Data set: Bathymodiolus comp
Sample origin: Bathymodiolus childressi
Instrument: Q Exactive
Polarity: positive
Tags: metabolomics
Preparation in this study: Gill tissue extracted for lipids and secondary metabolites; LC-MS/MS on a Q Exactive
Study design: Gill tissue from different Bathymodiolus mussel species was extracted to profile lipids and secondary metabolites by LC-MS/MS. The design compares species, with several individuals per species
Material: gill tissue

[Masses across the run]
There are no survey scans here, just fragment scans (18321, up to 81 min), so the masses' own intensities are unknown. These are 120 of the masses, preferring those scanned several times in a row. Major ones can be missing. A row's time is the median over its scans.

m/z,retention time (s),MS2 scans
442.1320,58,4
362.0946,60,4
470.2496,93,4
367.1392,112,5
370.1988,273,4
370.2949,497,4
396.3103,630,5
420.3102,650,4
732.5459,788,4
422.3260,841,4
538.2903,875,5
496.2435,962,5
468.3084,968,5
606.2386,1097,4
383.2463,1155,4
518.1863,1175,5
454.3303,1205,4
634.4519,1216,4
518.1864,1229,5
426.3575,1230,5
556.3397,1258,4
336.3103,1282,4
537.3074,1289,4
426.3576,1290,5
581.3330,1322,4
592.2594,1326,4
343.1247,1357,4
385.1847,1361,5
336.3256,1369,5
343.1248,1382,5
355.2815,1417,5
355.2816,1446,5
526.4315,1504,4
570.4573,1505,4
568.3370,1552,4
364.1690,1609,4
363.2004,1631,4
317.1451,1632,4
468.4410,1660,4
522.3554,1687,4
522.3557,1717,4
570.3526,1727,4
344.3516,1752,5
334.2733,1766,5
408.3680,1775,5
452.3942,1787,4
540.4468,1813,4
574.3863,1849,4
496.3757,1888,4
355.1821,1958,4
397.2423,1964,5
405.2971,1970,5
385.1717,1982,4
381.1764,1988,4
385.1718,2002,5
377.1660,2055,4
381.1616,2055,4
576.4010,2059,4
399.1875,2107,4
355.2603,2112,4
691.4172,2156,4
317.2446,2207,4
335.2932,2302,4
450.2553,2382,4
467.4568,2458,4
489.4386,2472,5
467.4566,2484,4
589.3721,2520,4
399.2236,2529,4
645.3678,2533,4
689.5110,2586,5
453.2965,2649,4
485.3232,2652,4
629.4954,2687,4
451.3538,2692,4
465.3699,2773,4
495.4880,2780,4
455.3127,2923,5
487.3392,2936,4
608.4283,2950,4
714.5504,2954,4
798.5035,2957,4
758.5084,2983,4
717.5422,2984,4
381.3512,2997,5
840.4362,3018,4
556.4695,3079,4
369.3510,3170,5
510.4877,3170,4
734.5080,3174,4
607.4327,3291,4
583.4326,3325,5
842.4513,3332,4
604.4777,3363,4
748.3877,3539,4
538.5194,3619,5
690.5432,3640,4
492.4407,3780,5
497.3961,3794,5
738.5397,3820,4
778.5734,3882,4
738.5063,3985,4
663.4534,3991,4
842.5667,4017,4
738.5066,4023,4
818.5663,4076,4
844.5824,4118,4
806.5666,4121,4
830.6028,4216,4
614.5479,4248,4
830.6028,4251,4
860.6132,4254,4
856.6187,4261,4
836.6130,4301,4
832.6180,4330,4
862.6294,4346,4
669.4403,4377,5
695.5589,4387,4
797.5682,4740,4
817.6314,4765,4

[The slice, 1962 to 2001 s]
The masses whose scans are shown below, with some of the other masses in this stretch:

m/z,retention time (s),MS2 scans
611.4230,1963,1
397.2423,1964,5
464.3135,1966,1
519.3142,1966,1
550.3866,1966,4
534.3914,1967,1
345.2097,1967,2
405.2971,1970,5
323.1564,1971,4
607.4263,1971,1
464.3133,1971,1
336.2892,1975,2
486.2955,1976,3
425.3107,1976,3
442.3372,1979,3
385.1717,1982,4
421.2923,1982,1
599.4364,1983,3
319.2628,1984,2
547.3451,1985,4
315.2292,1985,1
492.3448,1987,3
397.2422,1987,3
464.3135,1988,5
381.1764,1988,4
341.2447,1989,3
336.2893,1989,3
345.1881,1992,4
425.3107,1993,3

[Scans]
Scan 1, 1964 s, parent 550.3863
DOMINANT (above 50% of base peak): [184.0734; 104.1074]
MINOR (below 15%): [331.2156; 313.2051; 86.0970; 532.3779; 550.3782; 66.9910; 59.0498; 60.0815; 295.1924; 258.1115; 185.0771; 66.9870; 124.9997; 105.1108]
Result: [M+H]+ of LPC 20:1, C28H56NO7P (rule-based lipid annotation).
Annotated peaks: 532.3779: C28H55NO6P+ (loss of H2O); 184.0734: C5H15NO4P+; 104.1074: C5H14NO+; 86.0970: C5H12N+

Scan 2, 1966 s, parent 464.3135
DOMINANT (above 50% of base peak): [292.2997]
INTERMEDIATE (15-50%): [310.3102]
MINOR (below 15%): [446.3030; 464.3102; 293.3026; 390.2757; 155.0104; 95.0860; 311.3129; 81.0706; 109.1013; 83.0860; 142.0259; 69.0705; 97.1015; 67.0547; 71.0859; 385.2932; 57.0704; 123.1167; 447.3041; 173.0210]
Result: Ion C23H47NO6P+, likely [M+H]+ of C23H46NO6P; structure open. Estimated probability 0.97. Likely class: Glycerophospholipids.
Annotated peaks: 464.3102: C23H47NO6P+ (precursor); 446.3030: C23H45NO5P+ (loss of H2O); 310.3102: C20H40NO+ (loss of C3H7O5P); 292.2997: C20H38N+ (loss of C3H9O6P); 155.0104: C3H8O5P+; 95.0860: C7H11+
Candidates for C23H46NO6P [M+H]+, with the chance of each: CCCCCC=CCC=CCCCCCCCCNCCOP(=O)(O)OCC(O)CO (in silico), p=0.13; not listed, p=0.87

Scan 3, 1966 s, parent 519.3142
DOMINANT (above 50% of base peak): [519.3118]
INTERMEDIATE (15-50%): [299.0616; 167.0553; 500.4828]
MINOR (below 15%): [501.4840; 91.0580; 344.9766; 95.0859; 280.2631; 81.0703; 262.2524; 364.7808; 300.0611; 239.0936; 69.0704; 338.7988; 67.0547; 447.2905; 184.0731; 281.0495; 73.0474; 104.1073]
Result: Likely siloxane background ion. A better scan would help confirm this. Estimated probability 0.93.

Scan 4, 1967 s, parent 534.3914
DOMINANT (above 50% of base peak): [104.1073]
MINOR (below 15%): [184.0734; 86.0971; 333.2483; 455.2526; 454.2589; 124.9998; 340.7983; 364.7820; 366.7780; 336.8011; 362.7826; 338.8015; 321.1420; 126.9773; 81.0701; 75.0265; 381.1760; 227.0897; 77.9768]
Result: Likely the lipid LPC O-20:2 (C28H56NO6P, [M+H]+). A better scan would help confirm this. Estimated probability 0.81.
Annotated peaks: 184.0734: C5H15NO4P+; 104.1073: C5H14NO+; 86.0971: C5H12N+

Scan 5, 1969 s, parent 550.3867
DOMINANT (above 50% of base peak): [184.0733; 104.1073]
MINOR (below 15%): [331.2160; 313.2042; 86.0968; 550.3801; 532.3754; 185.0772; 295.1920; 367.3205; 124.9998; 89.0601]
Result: Lipid: LPC 20:1 (C28H56NO7P, [M+H]+).
Annotated peaks: 184.0733: C5H15NO4P+; 104.1073: C5H14NO+; 86.0968: C5H12N+

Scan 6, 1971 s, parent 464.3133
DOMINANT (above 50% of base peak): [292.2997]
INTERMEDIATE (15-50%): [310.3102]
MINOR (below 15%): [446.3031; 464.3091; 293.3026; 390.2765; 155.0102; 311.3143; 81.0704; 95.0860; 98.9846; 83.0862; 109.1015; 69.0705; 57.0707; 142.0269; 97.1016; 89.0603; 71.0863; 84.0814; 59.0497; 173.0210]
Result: Ion C23H47NO6P+, likely [M+H]+ of C23H46NO6P; structure open. Estimated probability 0.97. Likely class: Glycerophospholipids.
Annotated peaks: 446.3031: C23H45NO5P+ (loss of H2O); 390.2765: C20H41NO4P+ (loss of C3H6O2); 310.3102: C20H40NO+ (loss of C3H7O5P); 292.2997: C20H38N+ (loss of C3H9O6P); 155.0102: C3H8O5P+; 95.0860: C7H11+; 81.0704: C6H9+
Candidates for C23H46NO6P [M+H]+, with the chance of each: CCCCCC=CCC=CCCCCCCCCNCCOP(=O)(O)OCC(O)CO (in silico), p=0.13; not listed, p=0.87

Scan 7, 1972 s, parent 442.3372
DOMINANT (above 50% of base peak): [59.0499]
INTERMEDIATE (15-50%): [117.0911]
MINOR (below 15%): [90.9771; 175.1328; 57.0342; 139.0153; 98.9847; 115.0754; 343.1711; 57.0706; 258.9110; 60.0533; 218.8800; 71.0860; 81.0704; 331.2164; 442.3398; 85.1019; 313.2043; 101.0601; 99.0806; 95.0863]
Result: [M+NH4]+ of C21H44O8: PPG (7), CC(O)COC(C)COC(C)COC(C)COC(C)COC(C)COC(C)CO, or an isomer much like it. Estimated probability 0.93. Likely class: Organooxygen compounds.
Annotated peaks: 442.3398: C21H48NO8+ (precursor); 175.1328: C9H19O3+; 117.0911: C6H13O2+; 115.0754: C6H11O2+; 59.0499: C3H7O+; 57.0342: C3H5O+
Candidates for C21H44O8 [M+NH4]+, with the chance of each: PPG (7), CC(O)COC(C)COC(C)COC(C)COC(C)COC(C)COC(C)CO, p=0.34; CC(O)COCC(C)OCC(C)OCC(C)OCC(C)OCC(C)OCC(C)O, p=0.06; not listed, p=0.60

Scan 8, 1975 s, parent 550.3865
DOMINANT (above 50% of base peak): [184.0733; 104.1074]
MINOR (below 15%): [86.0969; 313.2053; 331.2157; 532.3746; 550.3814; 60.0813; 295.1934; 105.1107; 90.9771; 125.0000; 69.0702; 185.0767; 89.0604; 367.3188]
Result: LPC 20:1, C28H56NO7P, [M+H]+; lysophosphatidylcholine by its class-specific fragments.
Annotated peaks: 184.0733: C5H15NO4P+; 104.1074: C5H14NO+; 86.0969: C5H12N+

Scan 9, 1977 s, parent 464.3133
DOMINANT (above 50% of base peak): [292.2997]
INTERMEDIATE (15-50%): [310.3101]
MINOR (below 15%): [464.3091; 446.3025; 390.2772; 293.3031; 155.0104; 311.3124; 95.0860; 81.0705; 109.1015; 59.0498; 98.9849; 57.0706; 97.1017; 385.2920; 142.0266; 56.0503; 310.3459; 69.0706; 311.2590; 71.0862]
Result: Ion C23H47NO6P+, likely [M+H]+ of C23H46NO6P; structure open. Estimated probability 0.97. Likely class: Glycerophospholipids.
Annotated peaks: 390.2772: C20H41NO4P+ (loss of C3H6O2); 292.2997: C20H38N+ (loss of C3H9O6P); 155.0104: C3H8O5P+; 95.0860: C7H11+
Candidates for C23H46NO6P [M+H]+, with the chance of each: CCCCCC=CCC=CCCCCCCCCNCCOP(=O)(O)OCC(O)CO (in silico), p=0.13; not listed, p=0.87

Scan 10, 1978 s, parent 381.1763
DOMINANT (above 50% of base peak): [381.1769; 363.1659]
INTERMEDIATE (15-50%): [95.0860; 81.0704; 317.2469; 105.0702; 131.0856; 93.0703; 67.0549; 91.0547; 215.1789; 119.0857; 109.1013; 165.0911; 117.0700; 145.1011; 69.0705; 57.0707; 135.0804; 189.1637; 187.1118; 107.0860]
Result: Mass differences fit H2O to 363.1659, C12H20O10 to 57.0707. Tentative formulas, best first: C16H29O10+ 0.64. If right, neutral C16H28O10, [M+H]+. Assuming C16H29O10+: assigned product ions: 363.1659 C16H27O9+, 189.1637 C14H21+, 187.1118 C13H15O+, 165.0911 C10H13O2+, 145.1011 C11H13+, 135.0804 C9H11O+, 131.0856 C10H11+, 119.0857 C9H11+, 117.0700 C9H9+, 109.1013 C8H13+, 107.0860 C8H11+, 105.0702 C8H9+, 95.0860 C7H11+, 93.0703 C7H9+, 91.0547 C7H7+, 81.0704 C6H9+, 69.0705 C5H9+, 67.0549 C5H7+, 57.0707 C4H9+.

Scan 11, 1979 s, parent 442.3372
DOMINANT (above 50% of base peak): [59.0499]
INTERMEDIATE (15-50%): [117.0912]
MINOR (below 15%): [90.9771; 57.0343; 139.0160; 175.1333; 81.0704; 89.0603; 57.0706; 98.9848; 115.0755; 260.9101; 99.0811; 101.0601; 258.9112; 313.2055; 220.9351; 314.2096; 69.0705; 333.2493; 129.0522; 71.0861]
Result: [M+NH4]+ of C21H44O8: PPG (7), CC(O)COC(C)COC(C)COC(C)COC(C)COC(C)COC(C)CO, or an isomer much like it. Estimated probability 0.93. Likely class: Organooxygen compounds.
Annotated peaks: 175.1333: C9H19O3+; 117.0912: C6H13O2+; 89.0603: C4H9O2+; 81.0704: C6H9+; 59.0499: C3H7O+; 57.0343: C3H5O+
Candidates for C21H44O8 [M+NH4]+, with the chance of each: PPG (7), CC(O)COC(C)COC(C)COC(C)COC(C)COC(C)COC(C)CO, p=0.34; CC(O)COCC(C)OCC(C)OCC(C)OCC(C)OCC(C)OCC(C)O, p=0.06; not listed, p=0.60

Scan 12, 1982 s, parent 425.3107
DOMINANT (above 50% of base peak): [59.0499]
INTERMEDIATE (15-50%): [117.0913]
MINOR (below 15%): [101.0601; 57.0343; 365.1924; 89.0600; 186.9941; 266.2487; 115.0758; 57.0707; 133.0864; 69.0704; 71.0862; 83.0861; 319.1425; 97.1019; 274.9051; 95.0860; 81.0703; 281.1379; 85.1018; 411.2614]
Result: [M+H]+ of C21H44O8, probably PPG (7), CC(O)COC(C)COC(C)COC(C)COC(C)COC(C)COC(C)CO. Estimated probability 0.71. Likely class: Organooxygen compounds.
Annotated peaks: 117.0913: C6H13O2+; 101.0601: C5H9O2+; 89.0600: C4H9O2+ (*COC(C)CO); 59.0499: C3H7O+; 57.0343: C3H5O+
Candidates for C21H44O8 [M+H]+, with the chance of each: PPG (7), CC(O)COC(C)COC(C)COC(C)COC(C)COC(C)COC(C)CO, p=0.71; not listed, p=0.29

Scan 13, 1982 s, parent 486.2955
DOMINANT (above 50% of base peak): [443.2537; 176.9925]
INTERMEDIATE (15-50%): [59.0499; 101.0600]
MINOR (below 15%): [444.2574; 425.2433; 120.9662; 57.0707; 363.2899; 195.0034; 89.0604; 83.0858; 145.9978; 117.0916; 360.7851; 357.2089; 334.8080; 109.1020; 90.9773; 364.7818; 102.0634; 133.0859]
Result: Likely the lipid LPE O-18:2 (C23H46NO6P, [M+Na]+). Estimated probability 0.81.
Annotated peaks: 443.2537: C21H41NaO6P+ (loss of C2H5N); 425.2433: C21H39NaO5P+ (loss of C2H7NO); 195.0034: C3H9NaO6P+; 176.9925: C3H7NaO5P+; 101.0600: C5H9O2+; 83.0858: C6H11+; 59.0499: C3H7O+; 57.0707: C4H9+

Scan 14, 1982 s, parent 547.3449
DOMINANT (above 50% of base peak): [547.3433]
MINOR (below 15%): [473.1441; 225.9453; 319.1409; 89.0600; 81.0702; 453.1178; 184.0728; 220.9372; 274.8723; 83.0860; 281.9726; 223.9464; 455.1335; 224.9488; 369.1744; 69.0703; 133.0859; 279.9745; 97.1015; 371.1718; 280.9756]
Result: Low-mass fragments fit 133.0859 C6H13O3+, 97.1015 C7H13+, 89.0600 C4H9O2+, 83.0860 C6H11+, 81.0702 C6H9+, 69.0703 C5H9+. Commonly read as 133.0859 (polyethylene glycol unit), 89.0600 (polyethylene glycol unit), though other structures fit.

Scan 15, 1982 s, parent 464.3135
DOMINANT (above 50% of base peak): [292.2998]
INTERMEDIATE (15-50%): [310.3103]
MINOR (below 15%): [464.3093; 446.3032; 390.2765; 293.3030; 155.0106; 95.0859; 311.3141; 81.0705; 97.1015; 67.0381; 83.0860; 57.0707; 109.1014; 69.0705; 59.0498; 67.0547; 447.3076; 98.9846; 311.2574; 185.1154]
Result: Ion C23H47NO6P+, likely [M+H]+ of C23H46NO6P; structure open. Estimated probability 0.97. Likely class: Glycerophospholipids.
Annotated peaks: 464.3093: C23H47NO6P+ (precursor); 446.3032: C23H45NO5P+ (loss of H2O); 390.2765: C20H41NO4P+ (loss of C3H6O2); 310.3103: C20H40NO+ (loss of C3H7O5P); 292.2998: C20H38N+ (loss of C3H9O6P); 155.0106: C3H8O5P+; 95.0859: C7H11+; 81.0705: C6H9+
Candidates for C23H46NO6P [M+H]+, with the chance of each: CCCCCC=CCC=CCCCCCCCCNCCOP(=O)(O)OCC(O)CO (in silico), p=0.13; not listed, p=0.87

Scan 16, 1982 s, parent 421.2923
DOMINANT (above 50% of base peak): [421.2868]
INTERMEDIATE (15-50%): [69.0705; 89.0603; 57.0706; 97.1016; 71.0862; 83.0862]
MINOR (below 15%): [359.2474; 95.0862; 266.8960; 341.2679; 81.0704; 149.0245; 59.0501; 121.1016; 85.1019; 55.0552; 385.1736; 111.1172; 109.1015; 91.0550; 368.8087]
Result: Low-mass fragments fit 121.1016 C9H13+, 111.1172 C8H15+, 109.1015 C8H13+, 97.1016 C7H13+, 95.0862 C7H11+, 91.0550 C7H7+, 89.0603 C4H9O2+, 85.1019 C6H13+, 83.0862 C6H11+, 81.0704 C6H9+, 71.0862 C5H11+, 69.0705 C5H9+, 57.0706 C4H9+. Commonly read as 91.0550 (benzyl or tropylium), 89.0603 (polyethylene glycol unit), though other structures fit.

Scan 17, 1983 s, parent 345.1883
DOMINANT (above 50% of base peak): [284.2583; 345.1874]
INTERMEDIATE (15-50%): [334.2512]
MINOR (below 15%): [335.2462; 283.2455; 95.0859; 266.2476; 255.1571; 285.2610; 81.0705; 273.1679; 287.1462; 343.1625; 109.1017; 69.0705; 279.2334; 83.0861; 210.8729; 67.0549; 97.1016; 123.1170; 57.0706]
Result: Low-mass fragments fit 95.0859 C7H11+, 81.0705 C6H9+.

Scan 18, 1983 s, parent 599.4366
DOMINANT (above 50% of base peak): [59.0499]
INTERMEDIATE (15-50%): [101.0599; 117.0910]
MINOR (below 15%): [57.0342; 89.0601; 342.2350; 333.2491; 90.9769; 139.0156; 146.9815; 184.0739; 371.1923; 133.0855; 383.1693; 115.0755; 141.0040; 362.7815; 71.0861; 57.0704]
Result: [M+H]+ of C30H62O11; a weak lead is CC(O)COC(C)COC(C)COC(C)COC(C)COCC(C)OCC(C)OCC(C)OCC(C)OCC(C)O or something close to it. Estimated probability 0.52. Likely class: Organooxygen compounds.
Annotated peaks: 371.1923: C15H31O10+; 117.0910: C6H13O2+; 101.0599: C5H9O2+; 89.0601: C4H9O2+; 59.0499: C3H7O+; 57.0342: C3H5O+

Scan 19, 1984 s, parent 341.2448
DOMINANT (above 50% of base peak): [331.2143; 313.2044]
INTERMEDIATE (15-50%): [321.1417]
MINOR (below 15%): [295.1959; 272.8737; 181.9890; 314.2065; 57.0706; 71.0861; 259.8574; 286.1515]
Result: The ion is C21H34NaO2+. Another ion of the same compound would help confirm this.

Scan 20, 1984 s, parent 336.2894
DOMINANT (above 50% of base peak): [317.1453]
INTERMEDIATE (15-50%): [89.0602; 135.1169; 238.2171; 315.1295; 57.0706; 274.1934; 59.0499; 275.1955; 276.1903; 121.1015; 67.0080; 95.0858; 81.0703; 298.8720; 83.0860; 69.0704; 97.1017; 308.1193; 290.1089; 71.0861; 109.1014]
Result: Tentative composition C21H38NO2+. Estimated probability 0.58.
Annotated peaks: 238.2171: C15H28NO+ (loss of C6H10O); 135.1169: C10H15+; 121.1015: C9H13+; 109.1014: C8H13+; 97.1017: C7H13+; 95.0858: C7H11+; 83.0860: C6H11+; 81.0703: C6H9+; 71.0861: C5H11+; 69.0704: C5H9+; 59.0499: C3H7O+; 57.0706: C4H9+

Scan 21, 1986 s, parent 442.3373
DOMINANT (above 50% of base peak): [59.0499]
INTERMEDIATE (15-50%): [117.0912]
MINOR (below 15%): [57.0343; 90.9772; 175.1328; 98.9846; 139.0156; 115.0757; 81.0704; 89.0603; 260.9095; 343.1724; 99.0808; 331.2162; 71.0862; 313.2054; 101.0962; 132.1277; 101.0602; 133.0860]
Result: [M+NH4]+ of C21H44O8: PPG (7), CC(O)COC(C)COC(C)COC(C)COC(C)COC(C)COC(C)CO, or an isomer much like it. Estimated probability 0.93. Likely class: Organooxygen compounds.
Annotated peaks: 175.1328: C9H19O3+; 117.0912: C6H13O2+; 115.0757: C6H11O2+; 59.0499: C3H7O+; 57.0343: C3H5O+
Candidates for C21H44O8 [M+NH4]+, with the chance of each: PPG (7), CC(O)COC(C)COC(C)COC(C)COC(C)COC(C)COC(C)CO, p=0.34; CC(O)COCC(C)OCC(C)OCC(C)OCC(C)OCC(C)OCC(C)O, p=0.06; not listed, p=0.60

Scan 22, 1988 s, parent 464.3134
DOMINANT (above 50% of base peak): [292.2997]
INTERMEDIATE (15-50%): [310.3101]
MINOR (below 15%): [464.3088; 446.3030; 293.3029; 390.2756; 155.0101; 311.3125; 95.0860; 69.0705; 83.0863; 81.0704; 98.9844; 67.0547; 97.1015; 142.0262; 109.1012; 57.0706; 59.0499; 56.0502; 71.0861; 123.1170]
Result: Ion C23H47NO6P+, likely [M+H]+ of C23H46NO6P; structure open. Estimated probability 0.97. Likely class: Glycerophospholipids.
Annotated peaks: 446.3030: C23H45NO5P+ (loss of H2O); 292.2997: C20H38N+ (loss of C3H9O6P); 155.0101: C3H8O5P+; 95.0860: C7H11+
Candidates for C23H46NO6P [M+H]+, with the chance of each: CCCCCC=CCC=CCCCCCCCCNCCOP(=O)(O)OCC(O)CO (in silico), p=0.13; not listed, p=0.87

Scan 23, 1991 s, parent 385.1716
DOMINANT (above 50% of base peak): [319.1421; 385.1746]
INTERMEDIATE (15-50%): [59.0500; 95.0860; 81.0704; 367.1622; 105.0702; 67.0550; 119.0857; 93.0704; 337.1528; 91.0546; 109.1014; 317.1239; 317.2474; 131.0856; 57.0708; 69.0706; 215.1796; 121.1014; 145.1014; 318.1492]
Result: Mass differences fit H2O to 367.1622. Low-mass fragments fit 145.1014 C11H13+, 131.0856 C10H11+, 121.1014 C9H13+, 119.0857 C9H11+, 109.1014 C8H13+, 105.0702 C8H9+, 95.0860 C7H11+, 93.0704 C7H9+, 91.0546 C7H7+, 81.0704 C6H9+, 69.0706 C5H9+, 67.0550 C5H7+. Commonly read as 91.0546 (benzyl or tropylium), though other structures fit.

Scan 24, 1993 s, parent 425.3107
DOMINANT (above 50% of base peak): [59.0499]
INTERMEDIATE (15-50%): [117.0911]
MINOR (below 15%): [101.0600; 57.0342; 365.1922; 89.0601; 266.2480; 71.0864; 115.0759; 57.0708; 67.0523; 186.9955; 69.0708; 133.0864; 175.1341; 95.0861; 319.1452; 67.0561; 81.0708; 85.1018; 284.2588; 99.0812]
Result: [M+H]+ of C21H44O8. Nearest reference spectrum PPG (7), CC(O)COC(C)COC(C)COC(C)COC(C)COC(C)COC(C)CO; the fit is partial, so an isomer is as likely. Belongs to Organooxygen compounds.
Annotated peaks: 175.1341: C9H19O3+; 117.0911: C6H13O2+; 115.0759: C6H11O2+; 99.0812: C6H11O+; 89.0601: C4H9O2+; 59.0499: C3H7O+; 57.0342: C3H5O+

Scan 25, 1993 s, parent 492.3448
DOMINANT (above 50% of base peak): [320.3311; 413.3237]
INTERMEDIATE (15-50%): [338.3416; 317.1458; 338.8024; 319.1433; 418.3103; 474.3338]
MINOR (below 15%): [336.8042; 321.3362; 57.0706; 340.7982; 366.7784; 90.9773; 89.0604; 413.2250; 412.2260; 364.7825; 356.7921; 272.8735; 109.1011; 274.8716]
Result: The ion is C25H51NO6P+. Estimated probability 0.98. Likely class: Glycerophospholipids.
Annotated peaks: 418.3103: C22H45NO4P+ (loss of C3H6O2); 338.3416: C22H44NO+ (loss of C3H7O5P); 320.3311: C22H42N+ (loss of C3H9O6P); 109.1011: C8H13+; 57.0706: C4H9+

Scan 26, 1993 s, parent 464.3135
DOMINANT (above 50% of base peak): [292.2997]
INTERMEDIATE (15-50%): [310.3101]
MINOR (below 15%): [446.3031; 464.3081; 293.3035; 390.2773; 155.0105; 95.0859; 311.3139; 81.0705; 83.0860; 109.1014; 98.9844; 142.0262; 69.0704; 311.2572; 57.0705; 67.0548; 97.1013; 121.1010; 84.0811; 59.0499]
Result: Ion C23H47NO6P+, likely [M+H]+ of C23H46NO6P; structure open. Estimated probability 0.97. Likely class: Glycerophospholipids.
Annotated peaks: 446.3031: C23H45NO5P+ (loss of H2O); 390.2773: C20H41NO4P+ (loss of C3H6O2); 292.2997: C20H38N+ (loss of C3H9O6P); 155.0105: C3H8O5P+; 95.0859: C7H11+
Candidates for C23H46NO6P [M+H]+, with the chance of each: CCCCCC=CCC=CCCCCCCCCNCCOP(=O)(O)OCC(O)CO (in silico), p=0.13; not listed, p=0.87

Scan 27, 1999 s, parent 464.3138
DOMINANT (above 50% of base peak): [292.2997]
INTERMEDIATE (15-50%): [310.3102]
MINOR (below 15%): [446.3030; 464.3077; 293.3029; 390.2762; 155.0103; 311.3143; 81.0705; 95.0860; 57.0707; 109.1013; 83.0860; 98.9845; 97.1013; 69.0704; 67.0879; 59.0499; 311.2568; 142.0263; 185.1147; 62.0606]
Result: Ion C23H47NO6P+, likely [M+H]+ of C23H46NO6P; structure open. Estimated probability 0.96. Likely class: Glycerophospholipids.
Annotated peaks: 446.3030: C23H45NO5P+ (loss of H2O); 310.3102: C20H40NO+ (loss of C3H7O5P); 292.2997: C20H38N+ (loss of C3H9O6P); 155.0103: C3H8O5P+; 95.0860: C7H11+; 81.0705: C6H9+
Candidates for C23H46NO6P [M+H]+, with the chance of each: CCCCCC=CCC=CCCCCCCCCNCCOP(=O)(O)OCC(O)CO (in silico), p=0.13; not listed, p=0.87

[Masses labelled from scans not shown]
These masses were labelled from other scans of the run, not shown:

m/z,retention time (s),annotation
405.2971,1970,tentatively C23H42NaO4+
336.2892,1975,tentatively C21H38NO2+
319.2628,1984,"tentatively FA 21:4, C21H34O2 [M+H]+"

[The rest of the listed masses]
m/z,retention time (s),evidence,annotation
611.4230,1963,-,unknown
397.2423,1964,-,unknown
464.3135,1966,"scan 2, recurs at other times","probably C23H46NO6P [M+H]+ (perhaps background, or a peak's tail)"
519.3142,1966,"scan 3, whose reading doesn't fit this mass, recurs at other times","unknown (perhaps background, or a peak's tail)"
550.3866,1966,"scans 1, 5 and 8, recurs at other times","LPC 20:1, C28H56NO7P [M+H]+ (perhaps background, or a peak's tail)"
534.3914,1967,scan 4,"likely LPC O-20:2, C28H56NO6P [M+H]+"
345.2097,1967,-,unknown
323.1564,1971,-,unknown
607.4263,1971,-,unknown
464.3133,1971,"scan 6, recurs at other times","probably C23H46NO6P [M+H]+ (perhaps background, or a peak's tail)"
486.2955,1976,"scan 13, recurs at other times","likely LPE O-18:2, C23H46NO6P [M+Na]+ (perhaps background, or a peak's tail)"
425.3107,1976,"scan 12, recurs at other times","likely PPG (7), C21H44O8 [M+H]+, usually a lab contaminant (perhaps background, or a peak's tail)"
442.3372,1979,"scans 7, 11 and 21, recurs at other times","PPG (7) or an isomer, C21H44O8 [M+NH4]+, usually a lab contaminant (perhaps background, or a peak's tail)"
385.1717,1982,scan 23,unknown
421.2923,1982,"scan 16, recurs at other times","unknown (perhaps background, or a peak's tail)"
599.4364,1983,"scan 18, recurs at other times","tentatively CC(O)COC(C)COC(C)COC(C)COC(C)COCC(C)OCC(C)OCC(C)OCC(C)OCC(C)O or an isomer, C30H62O11 [M+H]+, usually a lab contaminant (perhaps background, or a peak's tail)"
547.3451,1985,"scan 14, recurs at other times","unknown (perhaps background, or a peak's tail)"
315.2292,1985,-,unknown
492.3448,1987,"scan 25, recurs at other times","C25H51NO6P+ (perhaps background, or a peak's tail)"
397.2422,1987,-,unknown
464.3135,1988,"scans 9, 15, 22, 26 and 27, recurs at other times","probably C23H46NO6P [M+H]+ (perhaps background, or a peak's tail)"
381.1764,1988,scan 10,unknown
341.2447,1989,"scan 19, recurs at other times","probably C21H34NaO2+ (perhaps background, or a peak's tail)"
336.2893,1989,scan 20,tentatively C21H38NO2+
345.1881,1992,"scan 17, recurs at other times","unknown (perhaps background, or a peak's tail)"
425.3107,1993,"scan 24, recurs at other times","tentatively PPG (7) or an isomer, C21H44O8 [M+H]+, usually a lab contaminant (perhaps background, or a peak's tail)"